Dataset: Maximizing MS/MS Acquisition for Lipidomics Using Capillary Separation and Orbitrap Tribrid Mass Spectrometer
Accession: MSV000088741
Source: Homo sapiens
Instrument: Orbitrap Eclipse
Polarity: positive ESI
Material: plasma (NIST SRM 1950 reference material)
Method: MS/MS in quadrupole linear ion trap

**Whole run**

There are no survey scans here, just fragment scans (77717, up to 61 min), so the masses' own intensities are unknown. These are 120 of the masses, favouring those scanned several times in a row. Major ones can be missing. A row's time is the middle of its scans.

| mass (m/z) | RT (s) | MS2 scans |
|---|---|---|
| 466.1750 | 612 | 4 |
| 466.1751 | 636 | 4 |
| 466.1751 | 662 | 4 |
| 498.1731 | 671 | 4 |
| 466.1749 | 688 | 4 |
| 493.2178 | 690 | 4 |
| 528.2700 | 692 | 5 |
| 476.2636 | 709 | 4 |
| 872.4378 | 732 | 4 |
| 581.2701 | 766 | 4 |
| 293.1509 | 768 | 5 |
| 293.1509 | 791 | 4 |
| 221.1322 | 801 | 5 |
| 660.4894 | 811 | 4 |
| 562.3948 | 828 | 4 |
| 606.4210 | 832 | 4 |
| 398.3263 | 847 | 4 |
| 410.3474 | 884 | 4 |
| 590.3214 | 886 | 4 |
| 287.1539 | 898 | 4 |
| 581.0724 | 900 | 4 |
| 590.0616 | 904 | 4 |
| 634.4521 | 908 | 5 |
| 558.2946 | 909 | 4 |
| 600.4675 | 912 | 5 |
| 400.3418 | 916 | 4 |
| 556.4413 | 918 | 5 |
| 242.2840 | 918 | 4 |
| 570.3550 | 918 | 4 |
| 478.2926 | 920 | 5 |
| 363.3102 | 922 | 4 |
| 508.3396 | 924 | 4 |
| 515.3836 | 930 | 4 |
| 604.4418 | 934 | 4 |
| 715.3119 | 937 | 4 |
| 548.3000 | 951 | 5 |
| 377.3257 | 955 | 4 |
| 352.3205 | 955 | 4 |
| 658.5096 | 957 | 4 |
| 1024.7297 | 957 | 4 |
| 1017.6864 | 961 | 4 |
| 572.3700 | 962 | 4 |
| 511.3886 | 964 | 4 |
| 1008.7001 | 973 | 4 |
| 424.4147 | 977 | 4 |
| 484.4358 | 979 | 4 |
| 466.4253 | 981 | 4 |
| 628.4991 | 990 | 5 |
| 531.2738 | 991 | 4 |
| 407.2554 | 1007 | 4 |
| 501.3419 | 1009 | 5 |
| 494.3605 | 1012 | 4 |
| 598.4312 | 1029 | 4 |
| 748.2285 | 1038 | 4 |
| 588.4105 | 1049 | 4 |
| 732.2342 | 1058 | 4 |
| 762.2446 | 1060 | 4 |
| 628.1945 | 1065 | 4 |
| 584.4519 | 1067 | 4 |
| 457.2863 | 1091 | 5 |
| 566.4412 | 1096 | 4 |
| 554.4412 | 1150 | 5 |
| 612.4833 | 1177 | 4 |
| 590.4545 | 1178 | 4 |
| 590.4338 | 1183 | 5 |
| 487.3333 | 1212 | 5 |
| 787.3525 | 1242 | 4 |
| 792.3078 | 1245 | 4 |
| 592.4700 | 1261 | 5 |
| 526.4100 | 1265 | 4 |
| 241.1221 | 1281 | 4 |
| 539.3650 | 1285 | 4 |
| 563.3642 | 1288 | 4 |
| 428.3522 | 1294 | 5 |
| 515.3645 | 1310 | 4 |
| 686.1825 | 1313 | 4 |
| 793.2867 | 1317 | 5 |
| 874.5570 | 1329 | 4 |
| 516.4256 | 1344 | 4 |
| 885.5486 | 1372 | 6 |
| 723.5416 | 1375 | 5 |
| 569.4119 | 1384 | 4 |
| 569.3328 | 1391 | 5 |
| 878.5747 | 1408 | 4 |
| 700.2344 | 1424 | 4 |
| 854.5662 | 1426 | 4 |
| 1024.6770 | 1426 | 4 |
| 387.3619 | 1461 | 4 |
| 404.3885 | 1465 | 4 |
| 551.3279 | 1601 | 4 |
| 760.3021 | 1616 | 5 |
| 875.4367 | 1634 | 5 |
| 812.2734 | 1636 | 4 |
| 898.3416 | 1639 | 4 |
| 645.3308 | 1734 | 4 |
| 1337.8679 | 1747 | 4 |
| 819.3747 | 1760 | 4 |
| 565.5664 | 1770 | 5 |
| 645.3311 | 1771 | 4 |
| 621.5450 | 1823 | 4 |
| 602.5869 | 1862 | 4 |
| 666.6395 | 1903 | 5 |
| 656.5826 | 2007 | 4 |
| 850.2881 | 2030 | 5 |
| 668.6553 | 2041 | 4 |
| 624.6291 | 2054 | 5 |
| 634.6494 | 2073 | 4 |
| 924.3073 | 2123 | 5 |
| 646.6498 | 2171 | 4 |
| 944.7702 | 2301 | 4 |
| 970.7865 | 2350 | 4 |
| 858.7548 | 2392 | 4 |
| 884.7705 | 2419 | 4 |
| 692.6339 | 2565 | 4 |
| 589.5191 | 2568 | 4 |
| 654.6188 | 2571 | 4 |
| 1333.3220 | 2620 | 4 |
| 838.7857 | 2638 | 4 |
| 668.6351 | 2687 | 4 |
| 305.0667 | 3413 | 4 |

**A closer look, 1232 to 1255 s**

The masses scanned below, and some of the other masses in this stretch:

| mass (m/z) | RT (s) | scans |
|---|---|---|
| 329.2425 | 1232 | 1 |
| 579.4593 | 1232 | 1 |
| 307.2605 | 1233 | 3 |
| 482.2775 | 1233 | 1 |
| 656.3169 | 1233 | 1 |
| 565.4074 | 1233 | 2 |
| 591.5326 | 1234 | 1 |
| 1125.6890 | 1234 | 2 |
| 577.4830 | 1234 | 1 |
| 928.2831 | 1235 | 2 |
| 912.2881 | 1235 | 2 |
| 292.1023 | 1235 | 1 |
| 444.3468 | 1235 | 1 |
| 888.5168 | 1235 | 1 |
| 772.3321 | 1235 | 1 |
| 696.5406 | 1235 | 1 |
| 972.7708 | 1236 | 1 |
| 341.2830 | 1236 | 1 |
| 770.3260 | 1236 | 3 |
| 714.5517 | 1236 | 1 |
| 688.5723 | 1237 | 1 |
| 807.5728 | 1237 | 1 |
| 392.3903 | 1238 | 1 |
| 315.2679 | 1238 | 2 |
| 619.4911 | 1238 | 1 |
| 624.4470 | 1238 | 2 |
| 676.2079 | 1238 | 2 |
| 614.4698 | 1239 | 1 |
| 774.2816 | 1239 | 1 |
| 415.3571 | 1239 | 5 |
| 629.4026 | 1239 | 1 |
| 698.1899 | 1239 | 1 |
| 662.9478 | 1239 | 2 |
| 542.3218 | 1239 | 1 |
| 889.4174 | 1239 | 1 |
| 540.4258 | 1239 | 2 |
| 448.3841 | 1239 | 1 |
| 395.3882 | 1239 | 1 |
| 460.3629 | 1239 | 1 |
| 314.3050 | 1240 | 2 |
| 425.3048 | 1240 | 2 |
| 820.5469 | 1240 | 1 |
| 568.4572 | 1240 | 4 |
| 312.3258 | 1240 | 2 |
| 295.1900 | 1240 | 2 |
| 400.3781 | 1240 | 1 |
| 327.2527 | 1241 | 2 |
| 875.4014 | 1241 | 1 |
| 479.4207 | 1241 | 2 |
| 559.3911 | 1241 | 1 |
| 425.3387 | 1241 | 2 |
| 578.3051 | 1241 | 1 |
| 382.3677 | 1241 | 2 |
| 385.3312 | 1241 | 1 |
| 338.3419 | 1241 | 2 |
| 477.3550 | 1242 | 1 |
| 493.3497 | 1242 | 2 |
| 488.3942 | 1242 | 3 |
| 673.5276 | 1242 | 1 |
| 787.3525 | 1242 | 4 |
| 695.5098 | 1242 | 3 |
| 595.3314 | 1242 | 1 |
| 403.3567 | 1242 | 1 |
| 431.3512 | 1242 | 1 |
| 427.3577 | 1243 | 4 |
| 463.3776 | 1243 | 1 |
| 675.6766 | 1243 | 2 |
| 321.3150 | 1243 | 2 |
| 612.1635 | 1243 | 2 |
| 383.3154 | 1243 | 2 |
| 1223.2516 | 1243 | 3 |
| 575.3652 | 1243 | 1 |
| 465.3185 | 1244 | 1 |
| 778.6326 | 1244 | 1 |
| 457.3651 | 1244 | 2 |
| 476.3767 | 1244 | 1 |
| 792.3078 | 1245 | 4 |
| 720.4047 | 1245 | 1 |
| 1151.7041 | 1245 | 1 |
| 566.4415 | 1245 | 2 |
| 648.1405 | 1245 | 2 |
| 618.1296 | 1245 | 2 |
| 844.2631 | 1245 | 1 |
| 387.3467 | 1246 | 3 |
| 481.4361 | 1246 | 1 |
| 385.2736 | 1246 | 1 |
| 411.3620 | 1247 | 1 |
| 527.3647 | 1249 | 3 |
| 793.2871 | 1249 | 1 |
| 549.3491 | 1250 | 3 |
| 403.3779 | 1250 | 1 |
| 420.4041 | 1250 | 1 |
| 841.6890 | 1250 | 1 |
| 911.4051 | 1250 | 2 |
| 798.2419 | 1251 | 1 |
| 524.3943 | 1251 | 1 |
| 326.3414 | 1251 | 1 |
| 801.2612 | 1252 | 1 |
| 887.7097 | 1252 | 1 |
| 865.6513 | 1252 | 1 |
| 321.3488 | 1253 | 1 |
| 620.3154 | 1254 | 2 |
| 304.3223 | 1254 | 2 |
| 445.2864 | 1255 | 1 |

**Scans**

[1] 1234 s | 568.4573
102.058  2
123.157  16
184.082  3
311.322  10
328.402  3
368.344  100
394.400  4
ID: Best ion formula, uncertain: C33H62NO6+. This scan alone may not settle the call. Much of the strong signal is not assigned to this ion.

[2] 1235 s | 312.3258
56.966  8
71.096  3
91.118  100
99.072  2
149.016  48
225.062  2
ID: Composition C20H42NO+; not identified further. This scan alone may not settle the call. Much of the strong signal is not assigned to this ion.

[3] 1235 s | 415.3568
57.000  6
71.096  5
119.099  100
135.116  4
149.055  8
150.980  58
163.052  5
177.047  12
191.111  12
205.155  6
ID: Composition C28H47O2+; not identified further. This scan alone may not settle the call. Much of the strong signal is not assigned to this ion.

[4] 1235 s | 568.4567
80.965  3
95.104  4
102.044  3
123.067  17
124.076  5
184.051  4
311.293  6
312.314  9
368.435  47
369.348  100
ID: Best ion formula, uncertain: C33H62NO6+. This scan alone may not settle the call.

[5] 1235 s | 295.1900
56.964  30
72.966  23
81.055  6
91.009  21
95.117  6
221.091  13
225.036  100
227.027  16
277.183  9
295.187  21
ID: Reads as siloxane background ion. This scan alone may not settle the call.

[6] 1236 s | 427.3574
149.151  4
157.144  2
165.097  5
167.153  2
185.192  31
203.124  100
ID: Best ion formula, uncertain: C29H47O2+. This ion alone may not settle the call. Much of the strong signal is not assigned to this ion.

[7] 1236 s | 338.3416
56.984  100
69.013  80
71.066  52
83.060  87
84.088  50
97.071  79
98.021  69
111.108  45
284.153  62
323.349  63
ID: Unknown.

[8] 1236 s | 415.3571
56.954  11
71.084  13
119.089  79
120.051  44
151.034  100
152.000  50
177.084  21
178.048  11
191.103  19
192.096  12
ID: Composition C28H47O2+; not identified further. This scan alone may not settle the call. Much of the strong signal is not assigned to this ion.

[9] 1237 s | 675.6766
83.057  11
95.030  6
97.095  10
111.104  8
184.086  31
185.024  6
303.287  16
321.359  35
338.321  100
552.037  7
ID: Composition C44H87N2O2+; not identified further. This scan alone may not settle the call.

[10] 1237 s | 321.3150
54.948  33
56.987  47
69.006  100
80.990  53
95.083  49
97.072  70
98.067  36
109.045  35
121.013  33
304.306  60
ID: Composition C22H41O+; not identified further. This scan alone may not settle the call. Much of the strong signal is not assigned to this ion.

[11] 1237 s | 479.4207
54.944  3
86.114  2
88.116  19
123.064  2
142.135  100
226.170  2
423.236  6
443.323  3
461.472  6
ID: Tentatively CC(C)CCNC(=O)CCC(C)C1CCC2C3C(O)CC4CC(O)CCC4(C)C3CCC12C or a related isomer (C29H51NO3, [M+NH4]+).
Ranked candidates for C29H51NO3 [M+NH4]+:
  CC(C)CCNC(=O)CCC(C)C1CCC2C3C(O)CC4CC(O)CCC4(C)C3CCC12C (15%)
  none of these (85%)

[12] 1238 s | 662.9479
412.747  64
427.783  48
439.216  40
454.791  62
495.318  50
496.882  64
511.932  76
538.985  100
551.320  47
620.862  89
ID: Reads as inorganic or metal-containing ion.

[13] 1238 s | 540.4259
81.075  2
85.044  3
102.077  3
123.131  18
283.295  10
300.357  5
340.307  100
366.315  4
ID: Composition C31H58NO6+; not identified further. This scan alone may not settle the call.

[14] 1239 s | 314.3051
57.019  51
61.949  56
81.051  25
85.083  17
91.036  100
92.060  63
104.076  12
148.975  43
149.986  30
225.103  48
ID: Best ion formula, uncertain: C19H40NO2+. Much of the strong signal is not assigned to this ion.

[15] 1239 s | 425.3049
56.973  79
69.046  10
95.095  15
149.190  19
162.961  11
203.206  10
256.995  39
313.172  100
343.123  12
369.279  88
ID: Best ion formula, uncertain: C28H41O3+.

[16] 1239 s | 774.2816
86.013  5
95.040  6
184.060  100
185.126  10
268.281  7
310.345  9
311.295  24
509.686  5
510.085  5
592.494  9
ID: Best ion formula, uncertain: C34H48NO19+.
Annotated peaks:
  184.060: C8H10NO4+
  510.085: C21H20NO14+

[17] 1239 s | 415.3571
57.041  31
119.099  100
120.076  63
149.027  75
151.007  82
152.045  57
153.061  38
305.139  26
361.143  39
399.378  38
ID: Composition C28H47O2+; not identified further. This scan alone may not settle the call. Much of the strong signal is not assigned to this ion.

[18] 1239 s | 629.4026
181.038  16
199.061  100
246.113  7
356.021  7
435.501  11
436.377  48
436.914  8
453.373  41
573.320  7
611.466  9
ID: Composition C35H58NaO8+; not identified further. This ion alone may not settle the call.

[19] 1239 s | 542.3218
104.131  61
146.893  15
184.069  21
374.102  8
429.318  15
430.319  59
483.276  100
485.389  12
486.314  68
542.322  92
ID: Best ion formula, uncertain: C26H50NNaO7P+. This ion alone may not settle the call.

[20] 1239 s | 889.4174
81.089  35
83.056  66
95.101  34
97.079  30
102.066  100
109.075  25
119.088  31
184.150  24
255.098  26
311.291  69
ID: No confident match or formula.

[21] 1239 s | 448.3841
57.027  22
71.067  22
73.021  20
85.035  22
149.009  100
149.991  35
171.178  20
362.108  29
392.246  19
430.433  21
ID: Not annotated.

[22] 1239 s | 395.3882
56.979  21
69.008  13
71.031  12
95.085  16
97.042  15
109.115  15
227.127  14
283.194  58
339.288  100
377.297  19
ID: Unassigned.

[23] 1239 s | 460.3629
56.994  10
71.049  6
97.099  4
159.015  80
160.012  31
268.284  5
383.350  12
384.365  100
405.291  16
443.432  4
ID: Composition C25H50NO6+; not identified further. This scan alone may not settle the call.

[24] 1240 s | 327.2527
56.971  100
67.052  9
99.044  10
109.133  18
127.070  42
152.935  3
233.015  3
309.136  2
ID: Composition C19H35O4+; not identified further. This scan alone may not settle the call. Much of the strong signal is not assigned to this ion.

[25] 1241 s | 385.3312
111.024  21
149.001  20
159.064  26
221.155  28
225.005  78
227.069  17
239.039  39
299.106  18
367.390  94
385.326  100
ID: No annotation.

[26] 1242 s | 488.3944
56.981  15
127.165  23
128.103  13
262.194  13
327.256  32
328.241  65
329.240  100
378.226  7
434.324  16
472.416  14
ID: Composition C27H54NO6+; not identified further. This scan alone may not settle the call. Much of the strong signal is not assigned to this ion.

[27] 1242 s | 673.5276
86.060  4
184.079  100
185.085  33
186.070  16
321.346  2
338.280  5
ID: Composition C37H74N2O6P+; not identified further. This scan alone may not settle the call. Much of the strong signal is not assigned to this ion.

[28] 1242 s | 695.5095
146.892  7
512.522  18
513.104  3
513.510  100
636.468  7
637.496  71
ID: Likely formula C37H73N2O6P ([M+Na]+, ion C37H73N2NaO6P+). Class: Sphingolipids. This scan alone may not settle the call.
Annotated peaks:
  513.510: C33H66N2Na+

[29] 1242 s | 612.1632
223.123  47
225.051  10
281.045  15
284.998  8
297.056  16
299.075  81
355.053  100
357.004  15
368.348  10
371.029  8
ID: Reads as siloxane background ion. This scan alone may not settle the call.

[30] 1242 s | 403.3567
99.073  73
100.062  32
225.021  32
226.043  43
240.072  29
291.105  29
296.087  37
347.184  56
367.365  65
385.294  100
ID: Best ion formula, uncertain: C27H47O2+. May be an in-source fragment. Much of the strong signal is not assigned to this ion.

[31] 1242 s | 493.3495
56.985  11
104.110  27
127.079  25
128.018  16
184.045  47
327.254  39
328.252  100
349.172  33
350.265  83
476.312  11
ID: Composition C27H50NaO6+; not identified further. This scan alone may not settle the call. Much of the strong signal is not assigned to this ion.

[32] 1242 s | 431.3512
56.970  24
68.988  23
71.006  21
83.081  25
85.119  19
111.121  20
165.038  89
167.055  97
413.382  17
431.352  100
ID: Best ion formula, uncertain: C28H47O3+. This scan alone may not settle the call. Much of the strong signal is not assigned to this ion.

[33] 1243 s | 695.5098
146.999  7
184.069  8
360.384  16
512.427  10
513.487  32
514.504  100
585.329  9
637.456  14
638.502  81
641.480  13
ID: Composition C37H73N2NaO6P+; not identified further. This scan alone may not settle the call.

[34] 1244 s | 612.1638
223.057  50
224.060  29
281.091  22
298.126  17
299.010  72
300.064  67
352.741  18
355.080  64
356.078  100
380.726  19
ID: Reads as siloxane background ion. This scan alone may not settle the call.

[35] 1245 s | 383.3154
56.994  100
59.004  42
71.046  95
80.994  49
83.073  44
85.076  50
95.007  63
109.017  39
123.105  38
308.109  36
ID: Not annotated.

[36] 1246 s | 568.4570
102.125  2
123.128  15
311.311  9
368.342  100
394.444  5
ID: Best ion formula, uncertain: C33H62NO6+. This scan alone may not settle the call. Much of the strong signal is not assigned to this ion.

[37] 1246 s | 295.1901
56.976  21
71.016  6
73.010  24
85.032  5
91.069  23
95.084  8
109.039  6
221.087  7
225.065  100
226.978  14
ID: Best ion formula, uncertain: C17H27O4+. This ion alone may not settle the call. Much of the strong signal is not assigned to this ion.

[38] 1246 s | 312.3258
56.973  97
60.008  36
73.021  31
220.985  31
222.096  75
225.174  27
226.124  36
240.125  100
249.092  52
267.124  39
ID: No confident match or formula.

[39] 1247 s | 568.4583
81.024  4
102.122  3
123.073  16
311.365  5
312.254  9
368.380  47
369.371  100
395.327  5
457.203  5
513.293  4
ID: Best ion formula, uncertain: C33H62NO6+. This scan alone may not settle the call.
Annotated peaks:
  369.371: C24H49O2+

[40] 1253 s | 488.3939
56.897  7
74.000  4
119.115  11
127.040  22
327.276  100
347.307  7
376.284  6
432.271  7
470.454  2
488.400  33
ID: Candidate ion formulas, none certain: C27H54NO6+ 0.10.

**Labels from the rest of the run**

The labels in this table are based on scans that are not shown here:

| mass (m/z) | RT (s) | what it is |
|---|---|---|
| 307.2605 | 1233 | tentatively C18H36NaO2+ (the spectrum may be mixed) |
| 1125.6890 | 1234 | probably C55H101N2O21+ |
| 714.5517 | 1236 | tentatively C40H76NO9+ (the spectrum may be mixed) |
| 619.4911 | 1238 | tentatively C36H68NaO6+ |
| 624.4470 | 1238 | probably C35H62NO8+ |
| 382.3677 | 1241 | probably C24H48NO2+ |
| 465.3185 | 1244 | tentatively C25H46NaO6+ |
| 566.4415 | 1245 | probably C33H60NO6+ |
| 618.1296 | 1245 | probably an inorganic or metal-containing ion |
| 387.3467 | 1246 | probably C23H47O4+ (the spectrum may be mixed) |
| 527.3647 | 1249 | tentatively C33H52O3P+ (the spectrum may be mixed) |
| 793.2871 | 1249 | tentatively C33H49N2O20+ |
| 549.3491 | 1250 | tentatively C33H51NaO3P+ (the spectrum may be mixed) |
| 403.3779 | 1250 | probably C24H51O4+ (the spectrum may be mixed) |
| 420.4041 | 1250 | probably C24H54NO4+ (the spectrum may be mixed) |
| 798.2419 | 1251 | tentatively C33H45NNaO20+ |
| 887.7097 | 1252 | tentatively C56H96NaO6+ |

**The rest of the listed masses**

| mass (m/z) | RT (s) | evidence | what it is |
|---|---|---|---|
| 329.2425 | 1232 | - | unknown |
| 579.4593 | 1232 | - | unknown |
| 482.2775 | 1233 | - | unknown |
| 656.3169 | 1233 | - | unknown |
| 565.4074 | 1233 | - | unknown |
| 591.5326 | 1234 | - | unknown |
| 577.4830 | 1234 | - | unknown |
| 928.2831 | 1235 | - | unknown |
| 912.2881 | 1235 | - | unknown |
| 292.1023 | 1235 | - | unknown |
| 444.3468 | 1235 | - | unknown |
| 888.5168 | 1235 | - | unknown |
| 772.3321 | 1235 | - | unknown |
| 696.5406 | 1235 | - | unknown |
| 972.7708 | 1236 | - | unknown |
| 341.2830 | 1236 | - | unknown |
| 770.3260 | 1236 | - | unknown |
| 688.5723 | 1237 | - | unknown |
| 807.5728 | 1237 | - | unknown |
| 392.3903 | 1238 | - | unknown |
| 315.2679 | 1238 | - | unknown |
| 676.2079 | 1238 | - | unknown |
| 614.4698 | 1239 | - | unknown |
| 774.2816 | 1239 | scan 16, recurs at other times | tentatively C34H48NO19+ (perhaps background, or a peak's tail) |
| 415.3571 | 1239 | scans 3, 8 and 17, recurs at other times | probably C28H47O2+ (the spectrum may be mixed) (perhaps background, or a peak's tail) |
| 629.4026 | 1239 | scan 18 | probably C35H58NaO8+ |
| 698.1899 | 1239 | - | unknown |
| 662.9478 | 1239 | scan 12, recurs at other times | probably an inorganic or metal-containing ion (perhaps background, or a peak's tail) |
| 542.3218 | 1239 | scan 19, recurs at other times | tentatively C26H50NNaO7P+ (perhaps background, or a peak's tail) |
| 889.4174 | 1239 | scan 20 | unknown |
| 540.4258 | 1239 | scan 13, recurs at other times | probably C31H58NO6+ (perhaps background, or a peak's tail) |
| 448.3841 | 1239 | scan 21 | unknown |
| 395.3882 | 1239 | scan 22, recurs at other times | unknown (perhaps background, or a peak's tail) |
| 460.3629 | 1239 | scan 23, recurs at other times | probably C25H50NO6+ (perhaps background, or a peak's tail) |
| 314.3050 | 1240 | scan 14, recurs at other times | tentatively C19H40NO2+ (the spectrum may be mixed) (perhaps background, or a peak's tail) |
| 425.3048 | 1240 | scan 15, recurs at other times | tentatively C28H41O3+ (perhaps background, or a peak's tail) |
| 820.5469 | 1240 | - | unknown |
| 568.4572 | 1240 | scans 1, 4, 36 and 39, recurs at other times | tentatively C33H62NO6+ (the spectrum may be mixed) (perhaps background, or a peak's tail) |
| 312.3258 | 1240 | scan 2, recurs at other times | probably C20H42NO+ (the spectrum may be mixed) (perhaps background, or a peak's tail) |
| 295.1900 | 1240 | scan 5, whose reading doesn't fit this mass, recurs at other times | unknown (perhaps background, or a peak's tail) |
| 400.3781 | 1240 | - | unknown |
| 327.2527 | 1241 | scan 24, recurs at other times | probably C19H35O4+ (the spectrum may be mixed) (perhaps background, or a peak's tail) |
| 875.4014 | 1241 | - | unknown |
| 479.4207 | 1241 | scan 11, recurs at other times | tentatively CC(C)CCNC(=O)CCC(C)C1CCC2C3C(O)CC4CC(O)CCC4(C)C3CCC12C or an isomer, C29H51NO3 [M+NH4]+ (perhaps background, or a peak's tail) |
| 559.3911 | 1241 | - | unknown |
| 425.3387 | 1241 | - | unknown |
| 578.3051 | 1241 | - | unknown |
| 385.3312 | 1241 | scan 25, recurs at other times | unknown (perhaps background, or a peak's tail) |
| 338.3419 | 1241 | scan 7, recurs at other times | unknown (perhaps background, or a peak's tail) |
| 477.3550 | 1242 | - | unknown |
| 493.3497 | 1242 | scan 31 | probably C27H50NaO6+ (the spectrum may be mixed) |
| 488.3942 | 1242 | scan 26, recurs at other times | probably C27H54NO6+ (the spectrum may be mixed) (perhaps background, or a peak's tail) |
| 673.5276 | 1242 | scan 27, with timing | probably [M+H]+ of the molecule that gives 695.5098 (C37H73N2O6P) |
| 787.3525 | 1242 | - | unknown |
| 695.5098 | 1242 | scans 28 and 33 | probably C37H73N2O6P [M+Na]+ |
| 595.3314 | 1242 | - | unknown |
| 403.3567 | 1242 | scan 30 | tentatively C27H47O2+ (the spectrum may be mixed) |
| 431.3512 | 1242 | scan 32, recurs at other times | tentatively C28H47O3+ (the spectrum may be mixed) (perhaps background, or a peak's tail) |
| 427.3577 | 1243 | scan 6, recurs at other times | tentatively C29H47O2+ (the spectrum may be mixed) (perhaps background, or a peak's tail) |
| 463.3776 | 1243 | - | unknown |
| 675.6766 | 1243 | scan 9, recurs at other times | probably C44H87N2O2+ (perhaps background, or a peak's tail) |
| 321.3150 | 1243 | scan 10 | probably C22H41O+ (the spectrum may be mixed) |
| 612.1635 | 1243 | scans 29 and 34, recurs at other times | probably a siloxane background ion (perhaps background, or a peak's tail) |
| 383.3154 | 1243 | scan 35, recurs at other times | unknown (perhaps background, or a peak's tail) |
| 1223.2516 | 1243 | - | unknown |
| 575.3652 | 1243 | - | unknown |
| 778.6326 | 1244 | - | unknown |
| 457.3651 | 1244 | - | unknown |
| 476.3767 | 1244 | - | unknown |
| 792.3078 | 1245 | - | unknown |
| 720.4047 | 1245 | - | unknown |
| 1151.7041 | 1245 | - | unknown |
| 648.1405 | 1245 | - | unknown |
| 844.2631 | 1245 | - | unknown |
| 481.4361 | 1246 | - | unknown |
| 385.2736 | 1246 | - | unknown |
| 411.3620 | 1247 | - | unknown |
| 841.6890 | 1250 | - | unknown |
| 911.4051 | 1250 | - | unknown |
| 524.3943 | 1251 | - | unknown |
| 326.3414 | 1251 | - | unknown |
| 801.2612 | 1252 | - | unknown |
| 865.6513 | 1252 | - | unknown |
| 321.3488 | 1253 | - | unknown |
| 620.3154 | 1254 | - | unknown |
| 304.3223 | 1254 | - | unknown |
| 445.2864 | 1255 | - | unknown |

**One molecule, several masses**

- At 1242 s, 2 masses probably come from one molecule, C37H73N2O6P: 695.5098 [M+Na]+ and 673.5276 [M+H]+.